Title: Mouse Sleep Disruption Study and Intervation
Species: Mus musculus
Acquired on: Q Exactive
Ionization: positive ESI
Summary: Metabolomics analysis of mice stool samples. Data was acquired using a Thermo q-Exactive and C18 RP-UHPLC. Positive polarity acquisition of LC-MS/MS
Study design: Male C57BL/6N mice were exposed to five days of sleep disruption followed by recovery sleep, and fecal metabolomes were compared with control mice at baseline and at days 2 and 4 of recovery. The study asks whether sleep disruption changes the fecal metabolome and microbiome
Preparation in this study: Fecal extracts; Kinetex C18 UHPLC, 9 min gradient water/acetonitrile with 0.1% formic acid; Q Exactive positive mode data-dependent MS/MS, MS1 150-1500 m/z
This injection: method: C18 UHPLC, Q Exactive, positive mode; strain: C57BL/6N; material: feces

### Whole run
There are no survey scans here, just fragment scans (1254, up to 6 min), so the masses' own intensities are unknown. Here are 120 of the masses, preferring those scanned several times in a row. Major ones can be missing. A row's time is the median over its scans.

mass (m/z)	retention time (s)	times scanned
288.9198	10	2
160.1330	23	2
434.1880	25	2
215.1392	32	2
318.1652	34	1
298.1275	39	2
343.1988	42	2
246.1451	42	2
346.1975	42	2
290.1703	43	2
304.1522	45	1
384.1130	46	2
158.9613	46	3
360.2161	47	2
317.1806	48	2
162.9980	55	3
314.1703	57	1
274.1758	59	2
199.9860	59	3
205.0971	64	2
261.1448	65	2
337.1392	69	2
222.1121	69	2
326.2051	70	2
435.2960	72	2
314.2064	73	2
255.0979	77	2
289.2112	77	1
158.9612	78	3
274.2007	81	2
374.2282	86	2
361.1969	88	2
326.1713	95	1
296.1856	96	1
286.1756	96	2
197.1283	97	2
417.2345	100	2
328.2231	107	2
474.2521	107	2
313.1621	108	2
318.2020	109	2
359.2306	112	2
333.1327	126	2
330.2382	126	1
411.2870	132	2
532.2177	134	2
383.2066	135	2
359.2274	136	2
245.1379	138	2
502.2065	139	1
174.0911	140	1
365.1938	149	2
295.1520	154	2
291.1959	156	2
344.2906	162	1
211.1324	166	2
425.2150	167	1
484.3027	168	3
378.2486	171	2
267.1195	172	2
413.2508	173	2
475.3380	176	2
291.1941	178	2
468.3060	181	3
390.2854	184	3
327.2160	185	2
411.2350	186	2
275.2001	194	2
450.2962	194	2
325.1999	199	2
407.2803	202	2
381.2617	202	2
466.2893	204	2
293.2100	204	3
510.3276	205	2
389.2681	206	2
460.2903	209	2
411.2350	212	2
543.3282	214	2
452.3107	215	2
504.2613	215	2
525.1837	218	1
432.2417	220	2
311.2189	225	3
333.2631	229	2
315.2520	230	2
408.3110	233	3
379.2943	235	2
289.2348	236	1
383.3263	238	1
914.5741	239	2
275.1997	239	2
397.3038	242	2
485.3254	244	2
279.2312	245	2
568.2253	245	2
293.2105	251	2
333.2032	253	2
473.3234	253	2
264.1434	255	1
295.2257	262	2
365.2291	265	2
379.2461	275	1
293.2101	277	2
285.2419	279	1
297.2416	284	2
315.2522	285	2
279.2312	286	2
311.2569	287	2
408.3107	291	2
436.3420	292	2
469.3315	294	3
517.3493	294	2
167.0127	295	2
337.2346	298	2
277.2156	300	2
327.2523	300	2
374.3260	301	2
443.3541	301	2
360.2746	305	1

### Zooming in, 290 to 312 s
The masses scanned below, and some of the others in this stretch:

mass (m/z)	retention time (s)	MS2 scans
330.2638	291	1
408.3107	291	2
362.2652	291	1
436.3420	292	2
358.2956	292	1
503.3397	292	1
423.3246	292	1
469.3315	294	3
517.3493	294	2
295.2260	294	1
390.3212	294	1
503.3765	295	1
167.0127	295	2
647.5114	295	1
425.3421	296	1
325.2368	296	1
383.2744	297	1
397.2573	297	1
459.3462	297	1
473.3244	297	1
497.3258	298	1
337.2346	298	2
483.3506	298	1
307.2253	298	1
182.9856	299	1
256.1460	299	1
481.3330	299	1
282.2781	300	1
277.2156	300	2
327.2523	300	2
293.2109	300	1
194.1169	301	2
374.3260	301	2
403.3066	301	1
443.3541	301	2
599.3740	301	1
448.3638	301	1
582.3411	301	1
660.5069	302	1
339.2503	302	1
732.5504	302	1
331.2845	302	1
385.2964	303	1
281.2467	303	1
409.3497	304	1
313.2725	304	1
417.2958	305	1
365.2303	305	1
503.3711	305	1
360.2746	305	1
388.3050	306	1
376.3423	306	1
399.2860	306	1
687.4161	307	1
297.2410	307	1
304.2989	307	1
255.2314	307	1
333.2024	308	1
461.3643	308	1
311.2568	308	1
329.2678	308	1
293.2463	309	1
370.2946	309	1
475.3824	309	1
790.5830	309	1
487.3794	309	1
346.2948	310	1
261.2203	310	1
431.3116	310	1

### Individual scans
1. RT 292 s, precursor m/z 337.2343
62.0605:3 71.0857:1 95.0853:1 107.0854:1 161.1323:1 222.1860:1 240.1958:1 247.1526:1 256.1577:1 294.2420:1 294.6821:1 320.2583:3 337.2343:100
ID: Ion formula probably C18H34NaO4+. This scan alone may not settle the call.

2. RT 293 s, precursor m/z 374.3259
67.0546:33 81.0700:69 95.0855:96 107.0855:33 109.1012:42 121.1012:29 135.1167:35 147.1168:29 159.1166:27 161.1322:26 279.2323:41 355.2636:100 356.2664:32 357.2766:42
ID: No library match. No confident formula. Small ions: 161.1322 C12H17+, 159.1166 C12H15+, 147.1168 C11H15+, 135.1167 C10H15+, 109.1012 C8H13+, 107.0855 C8H11+, 95.0855 C7H11+, 81.0700 C6H9+, 67.0546 C5H7+.

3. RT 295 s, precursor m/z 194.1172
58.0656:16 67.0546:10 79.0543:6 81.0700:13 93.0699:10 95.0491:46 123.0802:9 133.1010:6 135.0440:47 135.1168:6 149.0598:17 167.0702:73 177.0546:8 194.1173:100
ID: The ion is C11H16NO2+.
Assigned peaks: m/z 194.1173 C11H16NO2+ (precursor); m/z 149.0598 C9H9O2+ loss of C2H7N; m/z 135.1168 C10H15+ loss of CHNO2; m/z 135.0440 C8H7O2+ loss of C3H9N; m/z 133.1010 C10H13+ loss of CH3NO2; m/z 123.0802 C8H11O+ loss of C3H5NO; m/z 95.0491 C6H7O+ loss of C5H9NO; m/z 93.0699 C7H9+ loss of C4H7NO2; m/z 81.0700 C6H9+ loss of C5H7NO2; m/z 79.0543 C6H7+ loss of C5H9NO2; m/z 67.0546 C5H7+ loss of C6H9NO2; m/z 58.0656 C3H8N+ loss of C8H8O2

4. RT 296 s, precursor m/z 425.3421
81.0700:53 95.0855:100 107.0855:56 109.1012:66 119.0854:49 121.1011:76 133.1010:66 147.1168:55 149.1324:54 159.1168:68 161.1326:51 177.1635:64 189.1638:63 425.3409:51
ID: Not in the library, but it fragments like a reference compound (CC(=CCCC(C)C1CCC2(C)C3=CCC4C(C)(C)C(=O)CCC4(C)C3CCC12C)C(=O)O) offset by -30.0106 = -CH2O. 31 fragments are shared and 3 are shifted. So [M+H]+ of C29H44O2. The link is tentative.
Assigned peaks: m/z 425.3409 C29H45O2+ (precursor); m/z 189.1638 C14H21+; m/z 177.1635 C13H21+; m/z 161.1326 C12H17+; m/z 159.1168 C12H15+; m/z 149.1324 C11H17+; m/z 147.1168 C11H15+; m/z 133.1010 C10H13+; m/z 119.0854 C9H11+; m/z 109.1012 C8H13+; m/z 107.0855 C8H11+; m/z 95.0855 C7H11+; m/z 81.0700 C6H9+

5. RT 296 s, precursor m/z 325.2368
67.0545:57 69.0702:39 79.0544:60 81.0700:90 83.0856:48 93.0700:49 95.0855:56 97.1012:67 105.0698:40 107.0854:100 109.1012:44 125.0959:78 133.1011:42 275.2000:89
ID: Likely formula C19H32O4 ([M+H]+, ion C19H33O4+). This scan alone may not settle the call.
Assigned peaks: m/z 275.2000 C18H27O2+; m/z 133.1011 C10H13+ loss of C9H20O4; m/z 125.0959 C8H13O+; m/z 109.1012 C8H13+; m/z 107.0854 C8H11+; m/z 105.0698 C8H9+; m/z 97.1012 C7H13+; m/z 95.0855 C7H11+; m/z 93.0700 C7H9+; m/z 83.0856 C6H11+; m/z 81.0700 C6H9+; m/z 79.0544 C6H7+; m/z 69.0702 C5H9+; m/z 67.0545 C5H7+

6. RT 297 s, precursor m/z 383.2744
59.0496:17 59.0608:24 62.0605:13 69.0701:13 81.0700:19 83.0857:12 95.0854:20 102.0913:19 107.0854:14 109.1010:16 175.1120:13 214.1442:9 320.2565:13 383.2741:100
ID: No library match. No confident formula. Small ions: 109.1010 C8H13+, 107.0854 C8H11+, 95.0854 C7H11+, 83.0857 C6H11+, 81.0700 C6H9+, 69.0701 C5H9+, 62.0605 C2H8NO+, 59.0608 C2H7N2+, 59.0496 C3H7O+.

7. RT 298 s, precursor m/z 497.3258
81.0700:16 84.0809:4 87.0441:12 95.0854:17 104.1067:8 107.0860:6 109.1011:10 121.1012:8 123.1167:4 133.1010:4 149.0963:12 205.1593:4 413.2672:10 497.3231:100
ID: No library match. No confident formula. Small ions: 133.1010 C10H13+, 123.1167 C9H15+, 109.1011 C8H13+, 107.0860 C8H11+, 104.1067 C5H14NO+, 95.0854 C7H11+, 87.0441 C4H7O2+, 84.0809 C5H10N+, 81.0700 C6H9+. Often a marker: 104.1067 (choline), 84.0809 (lysine or pipecolate immonium); isomers are possible.

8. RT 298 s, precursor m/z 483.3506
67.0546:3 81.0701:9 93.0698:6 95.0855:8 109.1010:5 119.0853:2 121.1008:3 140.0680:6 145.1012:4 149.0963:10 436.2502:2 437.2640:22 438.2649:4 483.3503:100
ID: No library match. No confident formula. Small ions: 145.1012 C11H13+, 119.0853 C9H11+, 109.1010 C8H13+, 95.0855 C7H11+, 93.0698 C7H9+, 81.0701 C6H9+, 67.0546 C5H7+.

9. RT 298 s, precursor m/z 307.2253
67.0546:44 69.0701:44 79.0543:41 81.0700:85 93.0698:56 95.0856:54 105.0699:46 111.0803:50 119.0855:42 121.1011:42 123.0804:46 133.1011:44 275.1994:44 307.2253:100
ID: Elutes with scan 5, and the two masses fit one molecule, C19H32O4, as [M+H]+ there and [M+H-H2O]+ here. So this ion is probably C19H31O3+.
Assigned peaks: m/z 307.2253 C19H31O3+ (precursor); m/z 275.1994 C18H27O2+ loss of CH4O; m/z 133.1011 C10H13+ loss of C9H18O3; m/z 123.0804 C8H11O+ loss of C11H20O2; m/z 119.0855 C9H11+ loss of C10H20O3; m/z 111.0803 C7H11O+ loss of C12H20O2; m/z 105.0699 C8H9+; m/z 95.0856 C7H11+; m/z 93.0698 C7H9+; m/z 81.0700 C6H9+; m/z 79.0543 C6H7+; m/z 69.0701 C5H9+; m/z 67.0546 C5H7+

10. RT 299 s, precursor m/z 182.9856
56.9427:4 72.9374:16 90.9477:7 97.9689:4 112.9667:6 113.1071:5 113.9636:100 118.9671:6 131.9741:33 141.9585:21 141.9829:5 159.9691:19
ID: Likely inorganic or metal-containing ion.

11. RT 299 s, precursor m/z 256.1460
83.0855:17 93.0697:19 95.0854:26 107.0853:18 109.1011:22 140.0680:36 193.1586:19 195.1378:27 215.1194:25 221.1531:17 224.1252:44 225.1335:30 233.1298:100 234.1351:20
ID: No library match. No confident formula. Small ions: 109.1011 C8H13+, 107.0853 C8H11+, 95.0854 C7H11+, 93.0697 C7H9+, 83.0855 C6H11+.

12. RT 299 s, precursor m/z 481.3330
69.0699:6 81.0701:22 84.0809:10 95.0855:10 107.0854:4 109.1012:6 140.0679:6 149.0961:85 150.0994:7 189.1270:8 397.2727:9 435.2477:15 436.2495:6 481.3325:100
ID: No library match. No confident formula. Small ions: 109.1012 C8H13+, 95.0855 C7H11+, 84.0809 C5H10N+, 81.0701 C6H9+, 69.0699 C5H9+.

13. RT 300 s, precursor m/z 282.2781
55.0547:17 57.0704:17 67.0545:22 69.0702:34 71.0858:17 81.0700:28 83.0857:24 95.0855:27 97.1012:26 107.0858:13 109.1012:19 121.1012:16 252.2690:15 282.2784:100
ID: The ion is C18H36NO+.
Assigned peaks: m/z 282.2784 C18H36NO+ (precursor); m/z 252.2690 C17H34N+ loss of CH2O; m/z 109.1012 C8H13+ loss of C10H23NO; m/z 107.0858 C8H11+; m/z 97.1012 C7H13+ loss of C11H23NO; m/z 95.0855 C7H11+ loss of C11H25NO; m/z 83.0857 C6H11+ loss of C12H25NO; m/z 81.0700 C6H9+; m/z 71.0858 C5H11+; m/z 69.0702 C5H9+; m/z 67.0545 C5H7+; m/z 57.0704 C4H9+; m/z 55.0547 C4H7+

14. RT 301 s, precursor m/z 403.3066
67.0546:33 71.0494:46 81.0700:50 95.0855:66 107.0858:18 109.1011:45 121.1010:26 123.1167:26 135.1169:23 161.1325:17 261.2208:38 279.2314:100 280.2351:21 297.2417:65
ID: Likely formula C22H42O6 ([M+H]+, ion C22H43O6+).
Assigned peaks: m/z 297.2417 C18H33O3+ loss of C4H10O3; m/z 161.1325 C12H17+; m/z 135.1169 C10H15+; m/z 123.1167 C9H15+; m/z 109.1011 C8H13+; m/z 107.0858 C8H11+; m/z 95.0855 C7H11+; m/z 81.0700 C6H9+; m/z 71.0494 C4H7O+; m/z 67.0546 C5H7+

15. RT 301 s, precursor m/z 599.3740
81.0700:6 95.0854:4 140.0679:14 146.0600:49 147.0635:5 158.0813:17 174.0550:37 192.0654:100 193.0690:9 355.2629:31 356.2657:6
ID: Ion formula probably C34H51N2O7+.
Assigned peaks: m/z 355.2629 C24H35O2+; m/z 192.0654 C10H10NO3+; m/z 174.0550 C10H8NO2+; m/z 158.0813 C7H12NO3+; m/z 146.0600 C9H8NO+; m/z 95.0854 C7H11+; m/z 81.0700 C6H9+
Possible structures for C34H47NO7 [M+NH4]+ (probability): CC(CCC(=O)O)C1CCC2C3C(O)CC4CC(OC(=O)CC5C(=O)Nc6ccccc65)CCC4(C)C3CC(O)C12C (in silico) 17%; something else 83%

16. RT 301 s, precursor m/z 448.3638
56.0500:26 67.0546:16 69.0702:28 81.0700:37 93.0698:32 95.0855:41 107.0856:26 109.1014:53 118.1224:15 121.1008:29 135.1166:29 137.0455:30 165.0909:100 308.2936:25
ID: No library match. Tentative formulas, best first: C24H50NO6+, score 0.37. Small ions: 135.1166 C10H15+, 118.1224 C6H16NO+, 109.1014 C8H13+, 107.0856 C8H11+, 95.0855 C7H11+, 93.0698 C7H9+, 81.0700 C6H9+, 69.0702 C5H9+, 67.0546 C5H7+, 56.0500 C3H6N+.

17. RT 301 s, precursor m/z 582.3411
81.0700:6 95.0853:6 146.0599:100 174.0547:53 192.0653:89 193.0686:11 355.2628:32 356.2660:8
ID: Likely formula C34H47NO7 ([M+H]+, ion C34H48NO7+). Likely class: Steroids and steroid derivatives. This scan alone may not settle the call.
Assigned peaks: m/z 355.2628 C24H35O2+; m/z 192.0653 C10H10NO3+; m/z 174.0547 C10H8NO2+; m/z 146.0599 C9H8NO+; m/z 95.0853 C7H11+; m/z 81.0700 C6H9+
Possible structures for C34H47NO7 [M+H]+ (probability): CC(CCC(=O)O)C1CCC2C3C(O)CC4CC(OC(=O)CC5C(=O)Nc6ccccc65)CCC4(C)C3CC(O)C12C (in silico) 13%; something else 87%

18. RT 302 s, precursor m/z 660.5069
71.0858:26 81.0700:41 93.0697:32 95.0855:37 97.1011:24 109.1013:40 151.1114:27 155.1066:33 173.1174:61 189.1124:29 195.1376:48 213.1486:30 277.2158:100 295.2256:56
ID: Ion formula probably C36H70NO9+. Another ion of the same compound would help confirm this.
Assigned peaks: m/z 295.2256 C18H31O3+; m/z 277.2158 C18H29O2+; m/z 213.1486 C12H21O3+; m/z 195.1376 C12H19O2+; m/z 189.1124 C9H17O4+; m/z 173.1174 C9H17O3+; m/z 155.1066 C9H15O2+; m/z 151.1114 C10H15O+; m/z 109.1013 C8H13+; m/z 97.1011 C7H13+; m/z 95.0855 C7H11+; m/z 93.0697 C7H9+; m/z 81.0700 C6H9+; m/z 71.0858 C5H11+

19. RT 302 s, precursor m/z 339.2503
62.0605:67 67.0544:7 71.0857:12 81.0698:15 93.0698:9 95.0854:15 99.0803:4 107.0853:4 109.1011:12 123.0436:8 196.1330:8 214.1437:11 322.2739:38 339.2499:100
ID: The ion is C18H36NaO4+.

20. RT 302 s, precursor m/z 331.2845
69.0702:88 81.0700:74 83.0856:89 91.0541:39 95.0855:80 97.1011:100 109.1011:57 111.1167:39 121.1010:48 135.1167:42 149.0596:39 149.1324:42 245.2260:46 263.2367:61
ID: Likely formula C19H38O4 ([M+H]+, ion C19H39O4+). Likely class: Fatty Acyls.
Assigned peaks: m/z 263.2367 C18H31O+; m/z 245.2260 C18H29+; m/z 149.1324 C11H17+; m/z 135.1167 C10H15+; m/z 111.1167 C8H15+; m/z 109.1011 C8H13+; m/z 97.1011 C7H13+; m/z 95.0855 C7H11+; m/z 91.0541 C7H7+; m/z 83.0856 C6H11+; m/z 81.0700 C6H9+; m/z 69.0702 C5H9+
Possible structures for C19H38O4 [M+H]+ (probability): methyl 9,18-dihydroxyoctadecanoate, COC(=O)CCCCCCCC(O)CCCCCCCCCO 18%; methyl 10,18-dihydroxyoctadecanoate, COC(=O)CCCCCCCCC(O)CCCCCCCCO 16%; methyl 9,10-dihydroxyoctadecanoate, CCCCCCCCC(O)C(O)CCCCCCCC(=O)OC 4%; something else 62%

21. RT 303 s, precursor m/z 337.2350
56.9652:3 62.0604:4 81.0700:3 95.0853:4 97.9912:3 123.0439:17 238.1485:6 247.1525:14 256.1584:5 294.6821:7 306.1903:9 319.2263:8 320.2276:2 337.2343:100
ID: Ion formula probably C20H33O4+. This scan alone may not settle the call.

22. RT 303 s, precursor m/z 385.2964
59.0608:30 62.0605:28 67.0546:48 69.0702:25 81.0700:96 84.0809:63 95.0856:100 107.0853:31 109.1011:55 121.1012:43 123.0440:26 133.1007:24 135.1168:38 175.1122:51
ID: Elutes with scan 14, and the two masses fit one molecule, C22H42O6, as [M+H]+ there and [M+H-H2O]+ here. From this scan alone: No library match. No confident formula. Small ions: 135.1168 C10H15+, 133.1007 C10H13+, 109.1011 C8H13+, 107.0853 C8H11+, 95.0856 C7H11+, 84.0809 C5H10N+, 81.0700 C6H9+, 69.0702 C5H9+, 67.0546 C5H7+, 62.0605 C2H8NO+, 59.0608 C2H7N2+. Often a marker: 84.0809 (lysine or pipecolate immonium); isomers are possible.

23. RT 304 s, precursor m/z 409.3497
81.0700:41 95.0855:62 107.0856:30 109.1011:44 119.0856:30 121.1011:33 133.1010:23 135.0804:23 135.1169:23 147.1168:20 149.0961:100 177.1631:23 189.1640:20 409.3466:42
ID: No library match. No confident formula. Small ions: 147.1168 C11H15+, 135.1169 C10H15+, 133.1010 C10H13+, 119.0856 C9H11+, 109.1011 C8H13+, 107.0856 C8H11+, 95.0855 C7H11+, 81.0700 C6H9+.

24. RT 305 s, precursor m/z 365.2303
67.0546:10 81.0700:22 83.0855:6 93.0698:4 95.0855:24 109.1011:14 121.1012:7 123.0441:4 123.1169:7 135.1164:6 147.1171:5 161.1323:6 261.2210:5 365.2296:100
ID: Ion formula probably C19H34NaO5+. Another ion of the same compound would help confirm this.
Assigned peaks: m/z 365.2296 C19H34NaO5+ (precursor); m/z 261.2210 C18H29O+; m/z 161.1323 C12H17+; m/z 147.1171 C11H15+; m/z 135.1164 C10H15+; m/z 123.1169 C9H15+; m/z 123.0441 C7H7O2+; m/z 109.1011 C8H13+; m/z 95.0855 C7H11+; m/z 93.0698 C7H9+; m/z 83.0855 C6H11+; m/z 81.0700 C6H9+; m/z 67.0546 C5H7+

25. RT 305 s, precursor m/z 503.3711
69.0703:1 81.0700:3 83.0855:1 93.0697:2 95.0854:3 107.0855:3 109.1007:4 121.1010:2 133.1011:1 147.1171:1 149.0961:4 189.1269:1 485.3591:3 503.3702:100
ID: The ion is C31H51O5+. This scan alone may not settle the call.
Assigned peaks: m/z 503.3702 C31H51O5+ (precursor); m/z 485.3591 C31H49O4+ loss of H2O; m/z 189.1269 C13H17O+; m/z 149.0961 C10H13O+; m/z 147.1171 C11H15+; m/z 133.1011 C10H13+; m/z 109.1007 C8H13+; m/z 107.0855 C8H11+; m/z 95.0854 C7H11+; m/z 93.0697 C7H9+; m/z 83.0855 C6H11+; m/z 81.0700 C6H9+; m/z 69.0703 C5H9+

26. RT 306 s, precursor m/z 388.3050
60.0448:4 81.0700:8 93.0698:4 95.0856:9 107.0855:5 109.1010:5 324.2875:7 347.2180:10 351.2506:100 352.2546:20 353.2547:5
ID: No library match. Tentative formulas, best first: C21H42NO5+, score 0.09. Small ions: 95.0856 C7H11+, 81.0700 C6H9+.

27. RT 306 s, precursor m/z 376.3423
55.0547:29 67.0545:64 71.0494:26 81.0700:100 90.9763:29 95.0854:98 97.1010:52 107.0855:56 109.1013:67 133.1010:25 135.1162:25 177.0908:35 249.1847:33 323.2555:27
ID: Ion formula probably C21H46NO4+. This scan alone may not settle the call.
Assigned peaks: m/z 135.1162 C10H15+; m/z 133.1010 C10H13+; m/z 109.1013 C8H13+; m/z 107.0855 C8H11+; m/z 97.1010 C7H13+; m/z 95.0854 C7H11+; m/z 81.0700 C6H9+; m/z 71.0494 C4H7O+; m/z 67.0545 C5H7+; m/z 55.0547 C4H7+

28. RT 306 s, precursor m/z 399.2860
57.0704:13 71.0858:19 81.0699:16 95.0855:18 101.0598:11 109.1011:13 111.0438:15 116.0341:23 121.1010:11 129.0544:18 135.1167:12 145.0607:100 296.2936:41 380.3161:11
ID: Ion formula probably C21H39N2O5+. Another ion of the same compound would help confirm this.
Assigned peaks: m/z 296.2936 C19H38NO+ loss of C2HNO4; m/z 145.0607 C5H9N2O3+; m/z 135.1167 C10H15+; m/z 129.0544 C6H9O3+; m/z 116.0341 C4H6NO3+; m/z 111.0438 C6H7O2+; m/z 109.1011 C8H13+; m/z 101.0598 C5H9O2+; m/z 95.0855 C7H11+; m/z 81.0699 C6H9+; m/z 71.0858 C5H11+; m/z 57.0704 C4H9+

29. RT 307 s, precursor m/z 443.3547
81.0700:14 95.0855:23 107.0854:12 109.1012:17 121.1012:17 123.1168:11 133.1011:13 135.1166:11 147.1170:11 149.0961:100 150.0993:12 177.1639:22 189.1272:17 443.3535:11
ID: Ion formula probably C29H47O3+. This scan alone may not settle the call.
Assigned peaks: m/z 443.3535 C29H47O3+ (precursor); m/z 189.1272 C13H17O+; m/z 177.1639 C13H21+; m/z 149.0961 C10H13O+; m/z 147.1170 C11H15+; m/z 135.1166 C10H15+; m/z 133.1011 C10H13+; m/z 123.1168 C9H15+; m/z 109.1012 C8H13+; m/z 107.0854 C8H11+; m/z 95.0855 C7H11+; m/z 81.0700 C6H9+

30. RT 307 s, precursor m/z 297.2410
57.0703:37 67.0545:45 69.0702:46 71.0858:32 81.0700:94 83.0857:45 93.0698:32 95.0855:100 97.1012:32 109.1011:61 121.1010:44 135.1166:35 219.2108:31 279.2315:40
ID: Tentatively the lipid FA 18:1;O2 (C18H34O4, [M+H-H2O]+).
Assigned peaks: m/z 279.2315 C18H31O2+ loss of H2O; m/z 219.2108 C16H27+ loss of C2H6O3; m/z 135.1166 C10H15+ loss of C8H18O3; m/z 109.1011 C8H13+ loss of C10H20O3; m/z 97.1012 C7H13+; m/z 95.0855 C7H11+; m/z 93.0698 C7H9+; m/z 83.0857 C6H11+; m/z 81.0700 C6H9+; m/z 71.0858 C5H11+; m/z 69.0702 C5H9+; m/z 67.0545 C5H7+; m/z 57.0703 C4H9+

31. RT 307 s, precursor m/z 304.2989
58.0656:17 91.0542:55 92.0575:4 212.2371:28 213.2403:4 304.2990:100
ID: [M]+ of C21H38N; probably Benzododecinium, CCCCCCCCCCCC[N+](C)(C)Cc1ccccc1 or a near isomer. Likely class: Benzene and substituted derivatives.
Assigned peaks: m/z 304.2990 C21H38N+ (precursor); m/z 212.2371 C14H30N+ loss of C7H8; m/z 91.0542 C7H7+; m/z 58.0656 C3H8N+

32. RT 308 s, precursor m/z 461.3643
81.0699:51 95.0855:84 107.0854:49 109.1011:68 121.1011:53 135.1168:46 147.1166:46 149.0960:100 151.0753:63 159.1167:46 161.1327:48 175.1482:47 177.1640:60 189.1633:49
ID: The ion is C29H49O4+. Another ion of the same compound would help confirm this.
Assigned peaks: m/z 189.1633 C14H21+; m/z 177.1640 C13H21+; m/z 175.1482 C13H19+; m/z 161.1327 C12H17+; m/z 159.1167 C12H15+; m/z 151.0753 C9H11O2+; m/z 149.0960 C10H13O+; m/z 147.1166 C11H15+; m/z 135.1168 C10H15+; m/z 109.1011 C8H13+; m/z 107.0854 C8H11+; m/z 95.0855 C7H11+; m/z 81.0699 C6H9+

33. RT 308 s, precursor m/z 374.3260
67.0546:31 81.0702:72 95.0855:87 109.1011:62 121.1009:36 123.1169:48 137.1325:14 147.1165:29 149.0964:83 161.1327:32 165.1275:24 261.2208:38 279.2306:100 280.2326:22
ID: Likely formula C21H40O4 ([M+NH4]+, ion C21H44NO4+).
Assigned peaks: m/z 279.2306 C18H31O2+; m/z 261.2208 C18H29O+; m/z 165.1275 C11H17O+; m/z 161.1327 C12H17+; m/z 149.0964 C10H13O+; m/z 147.1165 C11H15+; m/z 137.1325 C10H17+; m/z 123.1169 C9H15+; m/z 109.1011 C8H13+; m/z 95.0855 C7H11+; m/z 81.0702 C6H9+; m/z 67.0546 C5H7+

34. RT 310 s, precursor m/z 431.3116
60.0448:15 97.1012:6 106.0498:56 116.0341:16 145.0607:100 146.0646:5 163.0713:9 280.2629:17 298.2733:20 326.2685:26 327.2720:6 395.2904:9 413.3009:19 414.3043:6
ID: Likely formula C22H42N2O6 ([M+H]+, ion C22H43N2O6+). Likely class: Carboxylic acids and derivatives.
Assigned peaks: m/z 413.3009 C22H41N2O5+ loss of H2O; m/z 395.2904 C22H39N2O4+ loss of 2 H2O; m/z 326.2685 C19H36NO3+ loss of C3H7NO3; m/z 298.2733 C18H36NO2+ loss of C4H7NO4; m/z 280.2629 C18H34NO+ loss of C4H9NO5; m/z 163.0713 C5H11N2O4+; m/z 145.0607 C5H9N2O3+; m/z 116.0341 C4H6NO3+; m/z 106.0498 C3H8NO3+; m/z 97.1012 C7H13+; m/z 60.0448 C2H6NO+

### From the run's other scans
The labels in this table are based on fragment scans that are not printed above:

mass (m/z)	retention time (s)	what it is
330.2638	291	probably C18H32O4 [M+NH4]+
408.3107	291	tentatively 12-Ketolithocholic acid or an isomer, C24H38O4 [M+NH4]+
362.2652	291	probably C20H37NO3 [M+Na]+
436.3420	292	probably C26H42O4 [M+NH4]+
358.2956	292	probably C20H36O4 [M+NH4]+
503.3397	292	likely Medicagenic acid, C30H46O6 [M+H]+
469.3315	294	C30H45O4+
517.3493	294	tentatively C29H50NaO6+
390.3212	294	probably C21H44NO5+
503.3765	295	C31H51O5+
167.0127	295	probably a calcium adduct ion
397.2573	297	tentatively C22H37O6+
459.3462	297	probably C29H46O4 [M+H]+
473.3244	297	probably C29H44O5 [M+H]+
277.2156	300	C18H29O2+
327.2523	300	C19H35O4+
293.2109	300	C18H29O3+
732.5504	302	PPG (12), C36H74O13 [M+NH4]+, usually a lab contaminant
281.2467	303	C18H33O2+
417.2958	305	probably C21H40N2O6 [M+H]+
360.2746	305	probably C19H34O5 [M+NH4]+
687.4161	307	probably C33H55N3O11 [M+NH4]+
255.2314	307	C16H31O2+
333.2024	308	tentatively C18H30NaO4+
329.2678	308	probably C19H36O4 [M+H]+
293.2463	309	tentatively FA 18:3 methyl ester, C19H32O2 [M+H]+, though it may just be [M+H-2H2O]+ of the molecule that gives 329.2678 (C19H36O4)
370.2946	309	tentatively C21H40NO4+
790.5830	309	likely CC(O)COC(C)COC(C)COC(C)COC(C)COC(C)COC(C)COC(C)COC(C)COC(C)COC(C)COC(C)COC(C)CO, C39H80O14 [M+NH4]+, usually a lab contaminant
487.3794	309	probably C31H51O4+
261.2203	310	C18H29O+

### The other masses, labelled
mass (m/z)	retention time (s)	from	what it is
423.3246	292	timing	probably [M+H-2H2O]+ of the molecule that gives 459.3462 (C29H46O4)
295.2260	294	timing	probably [M+H-H2O]+ of the molecule that gives 330.2638 (C18H32O4)
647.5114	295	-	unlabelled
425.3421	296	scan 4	probably C29H44O2 [M+H]+
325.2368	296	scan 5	probably C19H32O4 [M+H]+
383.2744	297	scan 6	unlabelled
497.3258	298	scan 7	unlabelled
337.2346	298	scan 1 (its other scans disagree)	tentatively C18H34NaO4+
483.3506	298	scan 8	unlabelled
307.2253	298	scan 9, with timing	probably [M+H-H2O]+ of the molecule that gives 325.2368 (C19H32O4)
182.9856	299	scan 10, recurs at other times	probably an inorganic or metal-containing ion (perhaps background, or a peak's tail)
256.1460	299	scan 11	unlabelled
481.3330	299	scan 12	unlabelled
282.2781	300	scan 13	C18H36NO+
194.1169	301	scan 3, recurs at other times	C11H16NO2+ (perhaps background, or a peak's tail)
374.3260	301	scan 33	probably C21H40O4 [M+NH4]+
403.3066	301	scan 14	probably C22H42O6 [M+H]+
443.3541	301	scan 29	tentatively C29H47O3+
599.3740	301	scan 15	tentatively C34H51N2O7+
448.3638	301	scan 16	unlabelled
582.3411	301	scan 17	probably C34H47NO7 [M+H]+
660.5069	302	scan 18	tentatively C36H70NO9+
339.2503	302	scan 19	probably C18H36NaO4+
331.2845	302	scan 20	probably C19H38O4 [M+H]+
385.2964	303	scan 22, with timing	probably [M+H-H2O]+ of the molecule that gives 403.3066 (C22H42O6)
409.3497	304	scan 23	unlabelled
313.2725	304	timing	probably [M+H-H2O]+ of the molecule that gives 331.2845 (C19H38O4)
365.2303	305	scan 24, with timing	probably [M+Na]+ of the molecule that gives 360.2746 (C19H34O5)
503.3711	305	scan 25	probably C31H51O5+
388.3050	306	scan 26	unlabelled
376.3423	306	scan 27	tentatively C21H46NO4+
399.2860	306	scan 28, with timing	probably [M+H-H2O]+ of the molecule that gives 417.2958 (C21H40N2O6)
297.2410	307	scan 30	tentatively FA 18:1;O2, C18H34O4 [M+H-H2O]+
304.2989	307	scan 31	likely Benzododecinium or an isomer, C21H38N [M]+, usually a lab contaminant
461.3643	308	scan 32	probably C29H49O4+
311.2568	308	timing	probably [M+H-H2O]+ of the molecule that gives 329.2678 (C19H36O4)
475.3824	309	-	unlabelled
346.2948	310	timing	probably [M+NH4]+ of the molecule that gives 329.2678 (C19H36O4)
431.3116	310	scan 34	probably C22H42N2O6 [M+H]+

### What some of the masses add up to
- At 291 s, 2 masses probably come from one molecule, C18H32O4: 330.2638 [M+NH4]+ and 295.2260 [M+H-H2O]+.
- At 296 s, 2 masses probably come from one molecule, C19H32O4: 325.2368 [M+H]+ and 307.2253 [M+H-H2O]+.
- At 297 s, 2 masses probably come from one molecule, C29H46O4: 459.3462 [M+H]+ and 423.3246 [M+H-2H2O]+.
- At 301 s, 2 masses probably come from one molecule, C22H42O6: 403.3066 [M+H]+ and 385.2964 [M+H-H2O]+.
- At 302 s, 2 masses probably come from one molecule, C19H38O4: 331.2845 [M+H]+ and 313.2725 [M+H-H2O]+.
- At 305 s, 2 masses probably come from one molecule, C21H40N2O6: 417.2958 [M+H]+ and 399.2860 [M+H-H2O]+.
- At 305 s, 2 masses probably come from one molecule, C19H34O5: 360.2746 [M+NH4]+ and 365.2303 [M+Na]+.
- At 308 s, 3 masses probably come from one molecule, C19H36O4: 329.2678 [M+H]+, 346.2948 [M+NH4]+ and 311.2568 [M+H-H2O]+.